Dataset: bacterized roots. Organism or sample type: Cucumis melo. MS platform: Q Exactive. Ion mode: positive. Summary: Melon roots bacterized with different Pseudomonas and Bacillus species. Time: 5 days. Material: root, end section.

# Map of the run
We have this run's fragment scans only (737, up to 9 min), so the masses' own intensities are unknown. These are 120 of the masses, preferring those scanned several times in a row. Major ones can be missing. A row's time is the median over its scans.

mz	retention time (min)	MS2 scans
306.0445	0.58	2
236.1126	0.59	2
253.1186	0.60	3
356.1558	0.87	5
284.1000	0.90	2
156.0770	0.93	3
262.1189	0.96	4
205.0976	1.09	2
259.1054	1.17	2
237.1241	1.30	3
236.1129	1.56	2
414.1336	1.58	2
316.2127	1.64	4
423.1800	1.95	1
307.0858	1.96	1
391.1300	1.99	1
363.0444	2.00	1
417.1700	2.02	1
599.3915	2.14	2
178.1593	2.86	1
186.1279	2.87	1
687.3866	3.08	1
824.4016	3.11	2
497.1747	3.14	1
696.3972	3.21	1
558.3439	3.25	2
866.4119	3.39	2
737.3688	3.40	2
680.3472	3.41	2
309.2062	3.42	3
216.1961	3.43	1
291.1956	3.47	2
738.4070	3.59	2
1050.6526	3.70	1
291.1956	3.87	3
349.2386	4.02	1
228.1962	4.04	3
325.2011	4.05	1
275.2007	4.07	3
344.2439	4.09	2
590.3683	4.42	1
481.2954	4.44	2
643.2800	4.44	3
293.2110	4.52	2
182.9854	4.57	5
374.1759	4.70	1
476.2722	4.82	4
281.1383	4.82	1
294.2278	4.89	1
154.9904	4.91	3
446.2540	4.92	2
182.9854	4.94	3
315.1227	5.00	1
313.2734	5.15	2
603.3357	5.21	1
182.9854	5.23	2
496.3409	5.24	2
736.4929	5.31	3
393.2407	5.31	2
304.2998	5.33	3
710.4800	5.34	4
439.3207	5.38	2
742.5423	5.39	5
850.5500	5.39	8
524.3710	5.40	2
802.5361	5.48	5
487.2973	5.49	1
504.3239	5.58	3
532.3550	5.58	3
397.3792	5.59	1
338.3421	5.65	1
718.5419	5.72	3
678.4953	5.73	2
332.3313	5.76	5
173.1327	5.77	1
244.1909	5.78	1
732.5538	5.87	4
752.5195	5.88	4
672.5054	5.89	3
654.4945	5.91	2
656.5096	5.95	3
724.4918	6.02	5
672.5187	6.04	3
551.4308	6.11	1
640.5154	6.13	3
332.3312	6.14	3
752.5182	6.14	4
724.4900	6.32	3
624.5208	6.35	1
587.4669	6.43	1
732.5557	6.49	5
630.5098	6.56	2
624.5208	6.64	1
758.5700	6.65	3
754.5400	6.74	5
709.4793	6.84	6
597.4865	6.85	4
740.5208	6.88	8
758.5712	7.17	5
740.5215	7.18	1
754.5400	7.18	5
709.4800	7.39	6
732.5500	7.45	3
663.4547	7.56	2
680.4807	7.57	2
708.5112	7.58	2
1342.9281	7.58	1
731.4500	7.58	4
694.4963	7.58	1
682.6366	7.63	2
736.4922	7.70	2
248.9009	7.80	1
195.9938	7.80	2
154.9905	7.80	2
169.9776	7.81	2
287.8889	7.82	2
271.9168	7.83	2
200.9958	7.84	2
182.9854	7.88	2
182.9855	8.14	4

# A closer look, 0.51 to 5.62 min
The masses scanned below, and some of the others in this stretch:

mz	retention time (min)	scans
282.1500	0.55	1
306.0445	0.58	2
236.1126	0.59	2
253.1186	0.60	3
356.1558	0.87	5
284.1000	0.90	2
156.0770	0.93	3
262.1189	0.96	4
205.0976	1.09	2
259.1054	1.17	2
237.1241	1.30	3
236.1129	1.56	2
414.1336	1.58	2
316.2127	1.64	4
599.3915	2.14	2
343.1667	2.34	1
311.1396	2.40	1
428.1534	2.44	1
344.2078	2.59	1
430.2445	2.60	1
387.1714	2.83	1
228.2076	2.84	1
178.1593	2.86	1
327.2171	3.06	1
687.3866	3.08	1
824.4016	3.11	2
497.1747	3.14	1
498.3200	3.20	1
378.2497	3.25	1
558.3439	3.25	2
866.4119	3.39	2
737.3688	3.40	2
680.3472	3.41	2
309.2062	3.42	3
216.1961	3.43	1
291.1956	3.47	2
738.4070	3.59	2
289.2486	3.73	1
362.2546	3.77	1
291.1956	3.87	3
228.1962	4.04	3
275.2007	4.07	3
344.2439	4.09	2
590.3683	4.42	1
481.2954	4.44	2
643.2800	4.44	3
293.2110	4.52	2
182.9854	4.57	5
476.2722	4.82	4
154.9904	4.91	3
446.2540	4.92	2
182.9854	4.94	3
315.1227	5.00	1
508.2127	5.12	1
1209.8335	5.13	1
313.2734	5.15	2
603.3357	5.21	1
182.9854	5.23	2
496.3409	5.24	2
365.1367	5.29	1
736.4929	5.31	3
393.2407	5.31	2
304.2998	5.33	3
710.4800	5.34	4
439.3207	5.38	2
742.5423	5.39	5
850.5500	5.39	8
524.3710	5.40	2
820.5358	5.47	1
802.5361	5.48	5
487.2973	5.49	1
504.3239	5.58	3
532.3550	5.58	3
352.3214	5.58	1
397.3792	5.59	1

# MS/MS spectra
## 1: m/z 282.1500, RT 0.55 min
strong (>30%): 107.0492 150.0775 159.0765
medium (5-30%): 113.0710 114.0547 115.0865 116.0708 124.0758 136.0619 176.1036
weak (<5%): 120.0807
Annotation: Low-mass fragments fit 150.0775 C6H8N5+, 136.0619 C5H6N5+, 124.0758 C7H10NO+, 116.0708 C5H10NO2+, 115.0865 C5H11N2O+, 107.0492 C7H7O+.

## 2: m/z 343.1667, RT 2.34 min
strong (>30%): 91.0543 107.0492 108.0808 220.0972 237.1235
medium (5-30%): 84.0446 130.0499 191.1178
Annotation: Ion C19H23N2O4+, likely [M+H]+ of C19H22N2O4; structure open. Likely class: Carboxylic acids and derivatives. This scan alone may not settle the call.
Annotated peaks: 237.1235: C12H17N2O3+; 220.0972: C12H14NO3+; 191.1178: C11H15N2O+; 130.0499: C5H8NO3+; 108.0808: C7H10N+; 107.0492: C7H7O+; 91.0543: C7H7+; 84.0446: C4H6NO+

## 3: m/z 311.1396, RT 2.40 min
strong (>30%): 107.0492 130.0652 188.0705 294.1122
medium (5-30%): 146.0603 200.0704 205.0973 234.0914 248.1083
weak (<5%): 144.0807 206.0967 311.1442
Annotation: Tentatively O=C(O)C(Cc1c[nH]c2ccccc12)NCc1ccc(O)cc1 or a related isomer (C18H18N2O3, [M+H]+).
Possible structures for C18H18N2O3 [M+H]+ (probability): O=C(O)C(Cc1c[nH]c2ccccc12)NCc1ccc(O)cc1, p=0.31; not listed, p=0.69
Annotated peaks: 294.1122: C18H16NO3+ (loss of NH3); 248.1083: C17H14NO+ (loss of CH5NO2); 234.0914: C16H12NO+ (loss of C2H7NO2); 205.0973: C11H13N2O2+; 200.0704: C12H10NO2+; 188.0705: C11H10NO2+; 146.0603: C9H8NO+; 130.0652: C9H8N+; 107.0492: C7H7O+

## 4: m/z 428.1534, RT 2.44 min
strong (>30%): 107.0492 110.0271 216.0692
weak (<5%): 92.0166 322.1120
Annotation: Best ion formula, uncertain: C17H27NNaO10+. This ion alone may not settle the call. Some main peaks are unassigned, so the spectrum may be mixed.

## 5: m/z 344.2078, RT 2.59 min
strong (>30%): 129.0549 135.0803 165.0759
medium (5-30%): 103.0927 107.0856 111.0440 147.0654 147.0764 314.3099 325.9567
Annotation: Best ion formula, uncertain: C17H30NO6+.
Annotated peaks: 165.0759: C6H13O5+; 147.0654: C6H11O4+; 135.0803: C9H11O+; 129.0549: C6H9O3+; 111.0440: C6H7O2+; 107.0856: C8H11+

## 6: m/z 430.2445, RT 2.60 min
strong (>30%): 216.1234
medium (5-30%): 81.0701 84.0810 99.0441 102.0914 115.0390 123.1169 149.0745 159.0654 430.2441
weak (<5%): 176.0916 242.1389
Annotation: Likely COC(=O)CCC(=O)OCCN1C(C)(C)CC(OC(=O)CCC(=O)OC)CC1(C)C (C21H35NO8, [M+H]+).
Possible structures for C21H35NO8 [M+H]+ (probability): COC(=O)CCC(=O)OCCN1C(C)(C)CC(OC(=O)CCC(=O)OC)CC1(C)C, p=0.77; not listed, p=0.23
Annotated peaks: 430.2441: precursor; 216.1234: C10H18NO4+; 159.0654: C7H11O4+; 123.1169: C9H15+; 115.0390: C5H7O3+; 102.0914: C5H12NO+; 99.0441: C5H7O2+; 84.0810: C5H10N+ tetrahydropyridinium (piperidine type); 81.0701: C6H9+

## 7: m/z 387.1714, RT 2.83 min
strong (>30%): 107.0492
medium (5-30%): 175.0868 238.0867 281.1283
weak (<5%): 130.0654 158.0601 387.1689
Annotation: Best ion formula, uncertain: C24H23N2O3+.
Annotated peaks: 387.1689: precursor; 281.1283: C17H17N2O2+; 238.0867: C15H12NO2+; 175.0868: C10H11N2O+; 158.0601: C10H8NO+; 107.0492: C7H7O+

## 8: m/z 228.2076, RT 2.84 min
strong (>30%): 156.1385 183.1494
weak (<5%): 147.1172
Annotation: Ion C12H26N3O+, likely [M+H]+ of C12H25N3O; structure open.
Annotated peaks: 183.1494: C10H19N2O+ (loss of C2H7N); 156.1385: C9H18NO+ (loss of C3H8N2)

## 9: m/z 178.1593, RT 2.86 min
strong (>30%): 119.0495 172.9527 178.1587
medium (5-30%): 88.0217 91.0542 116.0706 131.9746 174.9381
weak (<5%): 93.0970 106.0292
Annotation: Low-mass fragments fit 91.0542 C7H7+.

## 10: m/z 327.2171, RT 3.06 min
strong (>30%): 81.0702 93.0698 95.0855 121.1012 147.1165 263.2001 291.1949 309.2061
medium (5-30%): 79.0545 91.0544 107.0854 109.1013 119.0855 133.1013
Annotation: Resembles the [M+H]+ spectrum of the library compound (O=C(O)CCCCCCCCCCC(=O)CCCCC(=O)O, m/z 315.2166); the precursor differs by +C. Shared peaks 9, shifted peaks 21. That gives C18H30O5 ([M+H]+). Treat the relationship as a lead only.
Annotated peaks: 309.2061: C18H29O4+ (loss of H2O); 291.1949: C18H27O3+ (loss of 2 H2O); 263.2001: C17H27O2+ (loss of CH2O2 + H2O); 147.1165: C11H15+; 133.1013: C10H13+; 119.0855: C9H11+; 109.1013: C8H13+; 107.0854: C8H11+; 95.0855: C7H11+; 93.0698: C7H9+; 91.0544: C7H7+; 81.0702: C6H9+; 79.0545: C6H7+

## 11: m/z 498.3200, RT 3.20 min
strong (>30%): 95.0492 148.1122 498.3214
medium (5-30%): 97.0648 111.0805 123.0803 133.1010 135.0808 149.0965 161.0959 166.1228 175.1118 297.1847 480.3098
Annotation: Losses from the precursor: H2O to 480.3098. Formula candidates: C30H44NO5+ 0.76; C28H45NNaO5+ 0.12. Under C30H44NO5+: peaks explained: 480.3098 C30H42NO4+, 297.1847 C20H25O2+, 175.1118 C12H15O+, 166.1228 C10H16NO+, 161.0959 C11H13O+, 149.0965 C10H13O+, 148.1122 C10H14N+, 135.0808 C9H11O+, 133.1010 C10H13+, 123.0803 C8H11O+, 111.0805 C7H11O+, 97.0648 C6H9O+, 95.0492 C6H7O+.

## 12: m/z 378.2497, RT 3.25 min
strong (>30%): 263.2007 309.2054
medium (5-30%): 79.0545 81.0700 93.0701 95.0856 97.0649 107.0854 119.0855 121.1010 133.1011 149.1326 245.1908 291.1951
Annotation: Formula candidates: C18H36NO7+ 0.83. Top candidate: [M+NH4]+ of C18H32O7. Under C18H36NO7+: fragment formulas: 263.2007 C17H27O2+, 245.1908 C17H25O+, 149.1326 C11H17+, 133.1011 C10H13+, 119.0855 C9H11+, 107.0854 C8H11+, 97.0649 C6H9O+, 95.0856 C7H11+, 93.0701 C7H9+, 81.0700 C6H9+, 79.0545 C6H7+.

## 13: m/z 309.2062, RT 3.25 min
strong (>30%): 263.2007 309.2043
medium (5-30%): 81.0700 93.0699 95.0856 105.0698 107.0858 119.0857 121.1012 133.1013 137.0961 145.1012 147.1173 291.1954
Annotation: Best ion formula, uncertain: C18H29O4+.
Annotated peaks: 309.2043: precursor; 291.1954: C18H27O3+ (loss of H2O); 263.2007: C17H27O2+ (loss of CH2O2); 147.1173: C11H15+; 145.1012: C11H13+; 137.0961: C9H13O+; 133.1013: C10H13+; 119.0857: C9H11+; 107.0858: C8H11+; 105.0698: C8H9+; 95.0856: C7H11+; 93.0699: C7H9+; 81.0700: C6H9+

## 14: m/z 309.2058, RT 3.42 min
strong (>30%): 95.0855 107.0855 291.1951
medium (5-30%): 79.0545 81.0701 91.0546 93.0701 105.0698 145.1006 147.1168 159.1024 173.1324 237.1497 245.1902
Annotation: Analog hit: FA 18:2;O3 | [M+H-2H2O]+ | delta +15.9949 | +O. (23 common, 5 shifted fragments) Ion formula C18H29O4+. The scaffold is a hypothesis.
Annotated peaks: 291.1951: C18H27O3+ (loss of H2O); 245.1902: C17H25O+ (loss of CH2O2 + H2O); 173.1324: C13H17+; 147.1168: C11H15+; 145.1006: C11H13+; 107.0855: C8H11+; 105.0698: C8H9+; 95.0855: C7H11+; 93.0701: C7H9+; 91.0546: C7H7+; 81.0701: C6H9+; 79.0545: C6H7+

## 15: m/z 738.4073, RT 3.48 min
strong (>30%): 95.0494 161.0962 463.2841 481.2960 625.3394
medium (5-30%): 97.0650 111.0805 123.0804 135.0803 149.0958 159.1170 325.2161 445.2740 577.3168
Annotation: Formula C38H56O13, ion [M+NH4]+. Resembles Cucurbitacin B 2-O-beta-D-glucoside (CC(=O)OC(C)(C)C=CC(=O)C(C)(O)C1C(O)CC2(C)C3CC=C4C(CC(OC5OC(CO)C(O)C(O)C5O)C(=O)C4(C)C)C3(C)C(=O)CC12C) but not peak for peak; possibly an isomer.
Annotated peaks: 481.2960: C30H41O5+; 325.2161: C22H29O2+; 161.0962: C11H13O+; 159.1170: C12H15+; 149.0958: C10H13O+; 135.0803: C9H11O+; 123.0804: C8H11O+; 111.0805: C7H11O+; 97.0650: C6H9O+; 95.0494: C6H7O+

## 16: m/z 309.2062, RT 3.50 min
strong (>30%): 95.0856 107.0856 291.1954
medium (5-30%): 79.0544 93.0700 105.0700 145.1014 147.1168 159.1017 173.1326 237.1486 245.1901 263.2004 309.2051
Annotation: Ion formula C18H29O4+; adduct and structure open.
Annotated peaks: 309.2051: precursor; 291.1954: C18H27O3+ (loss of H2O); 263.2004: C17H27O2+ (loss of CH2O2); 245.1901: C17H25O+ (loss of CH2O2 + H2O); 237.1486: C14H21O3+ (loss of C4H8O); 173.1326: C13H17+; 159.1017: C8H15O3+; 147.1168: C11H15+; 145.1014: C11H13+; 107.0856: C8H11+; 105.0700: C8H9+; 95.0856: C7H11+; 93.0700: C7H9+; 79.0544: C6H7+

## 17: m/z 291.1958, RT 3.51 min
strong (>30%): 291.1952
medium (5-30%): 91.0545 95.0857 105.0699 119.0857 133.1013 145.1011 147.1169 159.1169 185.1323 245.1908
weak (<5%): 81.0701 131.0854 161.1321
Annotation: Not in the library, but it fragments like 2-[(2R,8S,8aR)-8,8a-dimethyl-2,3,5,6,7,8-hexahydro-1H-naphthalen-2-yl]prop-2-enoic acid (C=C(C(=O)O)C1CC=C2CCCC(C)C2(C)C1) offset by +56.0262 = +C3H4O. 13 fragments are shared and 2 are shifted. That gives C18H26O3 ([M+H]+). The formula is firmer than the structure.
Annotated peaks: 291.1952: precursor; 245.1908: C17H25O+ (loss of CH2O2); 161.1321: C12H17+; 159.1169: C12H15+; 147.1169: C11H15+; 145.1011: C11H13+; 133.1013: C10H13+; 131.0854: C10H11+; 119.0857: C9H11+; 105.0699: C8H9+; 95.0857: C7H11+; 91.0545: C7H7+; 81.0701: C6H9+

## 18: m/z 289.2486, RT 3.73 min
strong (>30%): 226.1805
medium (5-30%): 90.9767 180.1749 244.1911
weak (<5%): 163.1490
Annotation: Best ion formula, uncertain: C15H33N2O3+.
Annotated peaks: 244.1911: C13H26NO3+ (loss of C2H7N); 226.1805: C13H24NO2+; 180.1749: C12H22N+; 163.1490: C12H19+

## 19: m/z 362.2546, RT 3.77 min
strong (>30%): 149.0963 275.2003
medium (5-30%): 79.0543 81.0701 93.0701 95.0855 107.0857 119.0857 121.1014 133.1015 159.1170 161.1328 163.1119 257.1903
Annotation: Ion formula C18H36NO6+; adduct and structure open. Likely class: Fatty Acyls.
Annotated peaks: 163.1119: C11H15O+; 161.1328: C12H17+; 159.1170: C12H15+; 149.0963: C10H13O+; 133.1015: C10H13+; 119.0857: C9H11+; 107.0857: C8H11+; 95.0855: C7H11+; 93.0701: C7H9+; 81.0701: C6H9+; 79.0543: C6H7+

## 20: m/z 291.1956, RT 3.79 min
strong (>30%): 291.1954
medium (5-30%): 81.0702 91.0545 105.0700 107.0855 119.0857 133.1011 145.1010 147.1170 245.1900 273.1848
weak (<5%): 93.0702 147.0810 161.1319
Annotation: Ion formula C18H27O3+; adduct and structure open.
Annotated peaks: 291.1954: precursor; 273.1848: C18H25O2+ (loss of H2O); 245.1900: C17H25O+ (loss of CH2O2); 161.1319: C12H17+; 147.1170: C11H15+; 147.0810: C10H11O+; 145.1010: C11H13+; 133.1011: C10H13+; 119.0857: C9H11+; 107.0855: C8H11+; 105.0700: C8H9+; 93.0702: C7H9+; 91.0545: C7H7+; 81.0702: C6H9+

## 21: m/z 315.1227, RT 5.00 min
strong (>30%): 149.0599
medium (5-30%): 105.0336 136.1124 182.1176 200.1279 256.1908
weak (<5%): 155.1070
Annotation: Likely Diethylene glycol dibenzoate, O=C(OCCOCCOC(=O)c1ccccc1)c1ccccc1 (C18H18O5, [M+H]+).
Possible structures for C18H18O5 [M+H]+ (probability): Diethylene glycol dibenzoate, O=C(OCCOCCOC(=O)c1ccccc1)c1ccccc1, p=0.84; not listed, p=0.16
Annotated peaks: 149.0599: C9H9O2+; 105.0336: C7H5O+ benzoyl

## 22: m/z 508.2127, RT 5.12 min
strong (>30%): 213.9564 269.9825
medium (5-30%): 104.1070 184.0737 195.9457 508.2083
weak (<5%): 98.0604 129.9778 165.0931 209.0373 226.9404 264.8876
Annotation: Low-mass fragments fit 104.1070 C5H14NO+. Formula candidates: C18H35N3NaO12+ 0.12.

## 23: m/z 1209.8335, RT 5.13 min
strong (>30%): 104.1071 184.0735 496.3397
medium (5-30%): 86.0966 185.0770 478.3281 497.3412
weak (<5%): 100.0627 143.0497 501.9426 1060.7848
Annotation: Low-mass fragments fit 104.1071 C5H14NO+, 86.0966 C5H12N+.

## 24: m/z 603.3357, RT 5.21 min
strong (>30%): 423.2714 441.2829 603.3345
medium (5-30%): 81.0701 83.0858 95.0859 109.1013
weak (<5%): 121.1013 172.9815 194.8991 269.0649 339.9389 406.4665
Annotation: Ion C28H52NaO12+, likely [M+Na]+ of C28H52O12; structure open.
Annotated peaks: 603.3345: precursor; 441.2829: C22H42NaO7+; 423.2714: C22H40NaO6+; 269.0649: C12H13O7+; 109.1013: C8H13+; 95.0859: C7H11+; 83.0858: C6H11+; 81.0701: C6H9+

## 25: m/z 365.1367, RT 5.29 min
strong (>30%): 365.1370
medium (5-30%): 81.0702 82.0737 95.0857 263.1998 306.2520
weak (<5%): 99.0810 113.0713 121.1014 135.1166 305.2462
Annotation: Ion formula C20H22NaO5+; adduct and structure open. This ion alone may not settle the call.

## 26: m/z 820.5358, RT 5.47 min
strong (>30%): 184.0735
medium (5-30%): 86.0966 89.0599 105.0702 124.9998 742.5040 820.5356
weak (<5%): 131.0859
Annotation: Best ion formula, uncertain: C42H79NO12P+.
Annotated peaks: 820.5356: precursor; 742.5040: C40H73NO9P+ (loss of C2H6O3); 184.0735: C5H15NO4P+; 124.9998: C2H6O4P+; 105.0702: C8H9+; 86.0966: C5H12N+

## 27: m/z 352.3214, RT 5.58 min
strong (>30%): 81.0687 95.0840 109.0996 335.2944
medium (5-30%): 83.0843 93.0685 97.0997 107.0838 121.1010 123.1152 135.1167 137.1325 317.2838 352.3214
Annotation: Ion formula C22H42NO2+; adduct and structure open. This ion alone may not settle the call.

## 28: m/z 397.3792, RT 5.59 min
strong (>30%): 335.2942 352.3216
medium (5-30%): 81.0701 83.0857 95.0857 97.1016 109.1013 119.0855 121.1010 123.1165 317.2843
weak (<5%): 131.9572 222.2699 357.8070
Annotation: Losses from the precursor: C2H7N to 352.3216. Low-mass fragments fit 123.1165 C9H15+, 119.0855 C9H11+, 109.1013 C8H13+, 97.1016 C7H13+, 95.0857 C7H11+, 83.0857 C6H11+, 81.0701 C6H9+. Formula candidates: C24H49N2O2+ 0.28.

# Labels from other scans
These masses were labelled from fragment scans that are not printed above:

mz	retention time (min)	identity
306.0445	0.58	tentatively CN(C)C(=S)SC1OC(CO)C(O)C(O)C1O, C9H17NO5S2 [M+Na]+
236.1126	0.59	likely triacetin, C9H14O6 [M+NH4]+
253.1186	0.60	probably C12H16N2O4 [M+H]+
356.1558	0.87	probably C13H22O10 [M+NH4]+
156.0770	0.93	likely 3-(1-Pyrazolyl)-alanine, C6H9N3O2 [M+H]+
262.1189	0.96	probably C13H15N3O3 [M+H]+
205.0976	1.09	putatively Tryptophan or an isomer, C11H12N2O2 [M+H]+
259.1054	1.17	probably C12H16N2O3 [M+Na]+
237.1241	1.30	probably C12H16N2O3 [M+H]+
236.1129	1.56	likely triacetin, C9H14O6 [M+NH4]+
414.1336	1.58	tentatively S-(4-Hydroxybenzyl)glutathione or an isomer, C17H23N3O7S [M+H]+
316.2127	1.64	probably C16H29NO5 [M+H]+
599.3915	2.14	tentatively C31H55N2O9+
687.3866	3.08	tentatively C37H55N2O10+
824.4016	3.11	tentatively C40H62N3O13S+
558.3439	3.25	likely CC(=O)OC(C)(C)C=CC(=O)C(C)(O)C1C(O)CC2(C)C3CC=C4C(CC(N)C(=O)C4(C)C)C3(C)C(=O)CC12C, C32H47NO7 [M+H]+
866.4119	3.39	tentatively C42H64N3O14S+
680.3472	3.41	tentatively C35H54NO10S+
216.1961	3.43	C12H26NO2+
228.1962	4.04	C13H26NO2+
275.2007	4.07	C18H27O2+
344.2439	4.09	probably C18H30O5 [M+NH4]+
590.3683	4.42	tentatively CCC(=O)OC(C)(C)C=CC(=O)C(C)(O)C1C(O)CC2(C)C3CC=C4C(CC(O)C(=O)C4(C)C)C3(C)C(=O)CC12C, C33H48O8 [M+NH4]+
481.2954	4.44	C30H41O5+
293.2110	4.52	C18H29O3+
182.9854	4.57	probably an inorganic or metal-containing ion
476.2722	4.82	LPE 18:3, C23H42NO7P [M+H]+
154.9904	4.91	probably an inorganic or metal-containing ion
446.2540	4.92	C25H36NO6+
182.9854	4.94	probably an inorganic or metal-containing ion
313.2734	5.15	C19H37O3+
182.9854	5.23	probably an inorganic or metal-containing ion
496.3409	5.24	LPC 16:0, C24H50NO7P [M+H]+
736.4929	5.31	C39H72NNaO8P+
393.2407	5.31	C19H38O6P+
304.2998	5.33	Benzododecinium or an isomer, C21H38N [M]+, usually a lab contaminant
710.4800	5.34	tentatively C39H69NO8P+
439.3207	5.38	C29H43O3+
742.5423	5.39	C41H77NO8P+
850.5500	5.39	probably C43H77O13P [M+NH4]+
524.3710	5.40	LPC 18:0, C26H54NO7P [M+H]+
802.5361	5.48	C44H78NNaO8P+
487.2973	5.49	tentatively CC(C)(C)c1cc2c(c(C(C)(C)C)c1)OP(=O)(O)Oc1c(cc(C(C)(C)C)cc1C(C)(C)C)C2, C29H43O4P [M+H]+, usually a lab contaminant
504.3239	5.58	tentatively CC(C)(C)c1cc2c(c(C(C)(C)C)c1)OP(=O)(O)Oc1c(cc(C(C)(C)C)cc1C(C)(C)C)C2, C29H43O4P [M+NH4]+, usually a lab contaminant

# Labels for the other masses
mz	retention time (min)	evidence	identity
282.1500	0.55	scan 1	not assigned
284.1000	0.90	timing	probably [M+Na]+ of the molecule that gives 262.1189 (C13H15N3O3)
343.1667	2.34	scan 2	probably C19H22N2O4 [M+H]+
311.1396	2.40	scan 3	tentatively O=C(O)C(Cc1c[nH]c2ccccc12)NCc1ccc(O)cc1 or an isomer, C18H18N2O3 [M+H]+
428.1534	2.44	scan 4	tentatively C17H27NNaO10+ (the spectrum may be mixed)
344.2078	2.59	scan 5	tentatively C17H30NO6+
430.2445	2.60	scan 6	likely COC(=O)CCC(=O)OCCN1C(C)(C)CC(OC(=O)CCC(=O)OC)CC1(C)C, C21H35NO8 [M+H]+, usually a lab contaminant
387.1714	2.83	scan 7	tentatively C24H23N2O3+
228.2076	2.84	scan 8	probably C12H25N3O [M+H]+
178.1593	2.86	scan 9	not assigned
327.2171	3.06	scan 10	probably C18H30O5 [M+H]+
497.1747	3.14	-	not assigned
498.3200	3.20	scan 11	not assigned
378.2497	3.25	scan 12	not assigned
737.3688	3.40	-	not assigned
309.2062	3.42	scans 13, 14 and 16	tentatively C18H29O4+
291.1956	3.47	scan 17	probably C18H26O3 [M+H]+
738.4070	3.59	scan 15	tentatively Cucurbitacin B 2-O-beta-D-glucoside or an isomer, C38H56O13 [M+NH4]+
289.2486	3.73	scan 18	tentatively C15H33N2O3+
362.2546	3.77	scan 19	C18H36NO6+
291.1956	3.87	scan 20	C18H27O3+
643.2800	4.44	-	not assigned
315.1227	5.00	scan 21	likely Diethylene glycol dibenzoate, C18H18O5 [M+H]+, usually a lab contaminant
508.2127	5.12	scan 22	not assigned
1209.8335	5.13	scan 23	not assigned
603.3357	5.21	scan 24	probably C28H52O12 [M+Na]+
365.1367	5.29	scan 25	probably C20H22NaO5+
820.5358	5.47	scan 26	tentatively C42H79NO12P+
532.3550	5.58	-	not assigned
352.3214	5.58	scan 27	probably C22H42NO2+
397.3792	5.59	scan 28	not assigned

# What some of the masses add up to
- At 0.96 min, 2 masses probably come from one molecule, C13H15N3O3: 262.1189 [M+H]+ and 284.1000 [M+Na]+.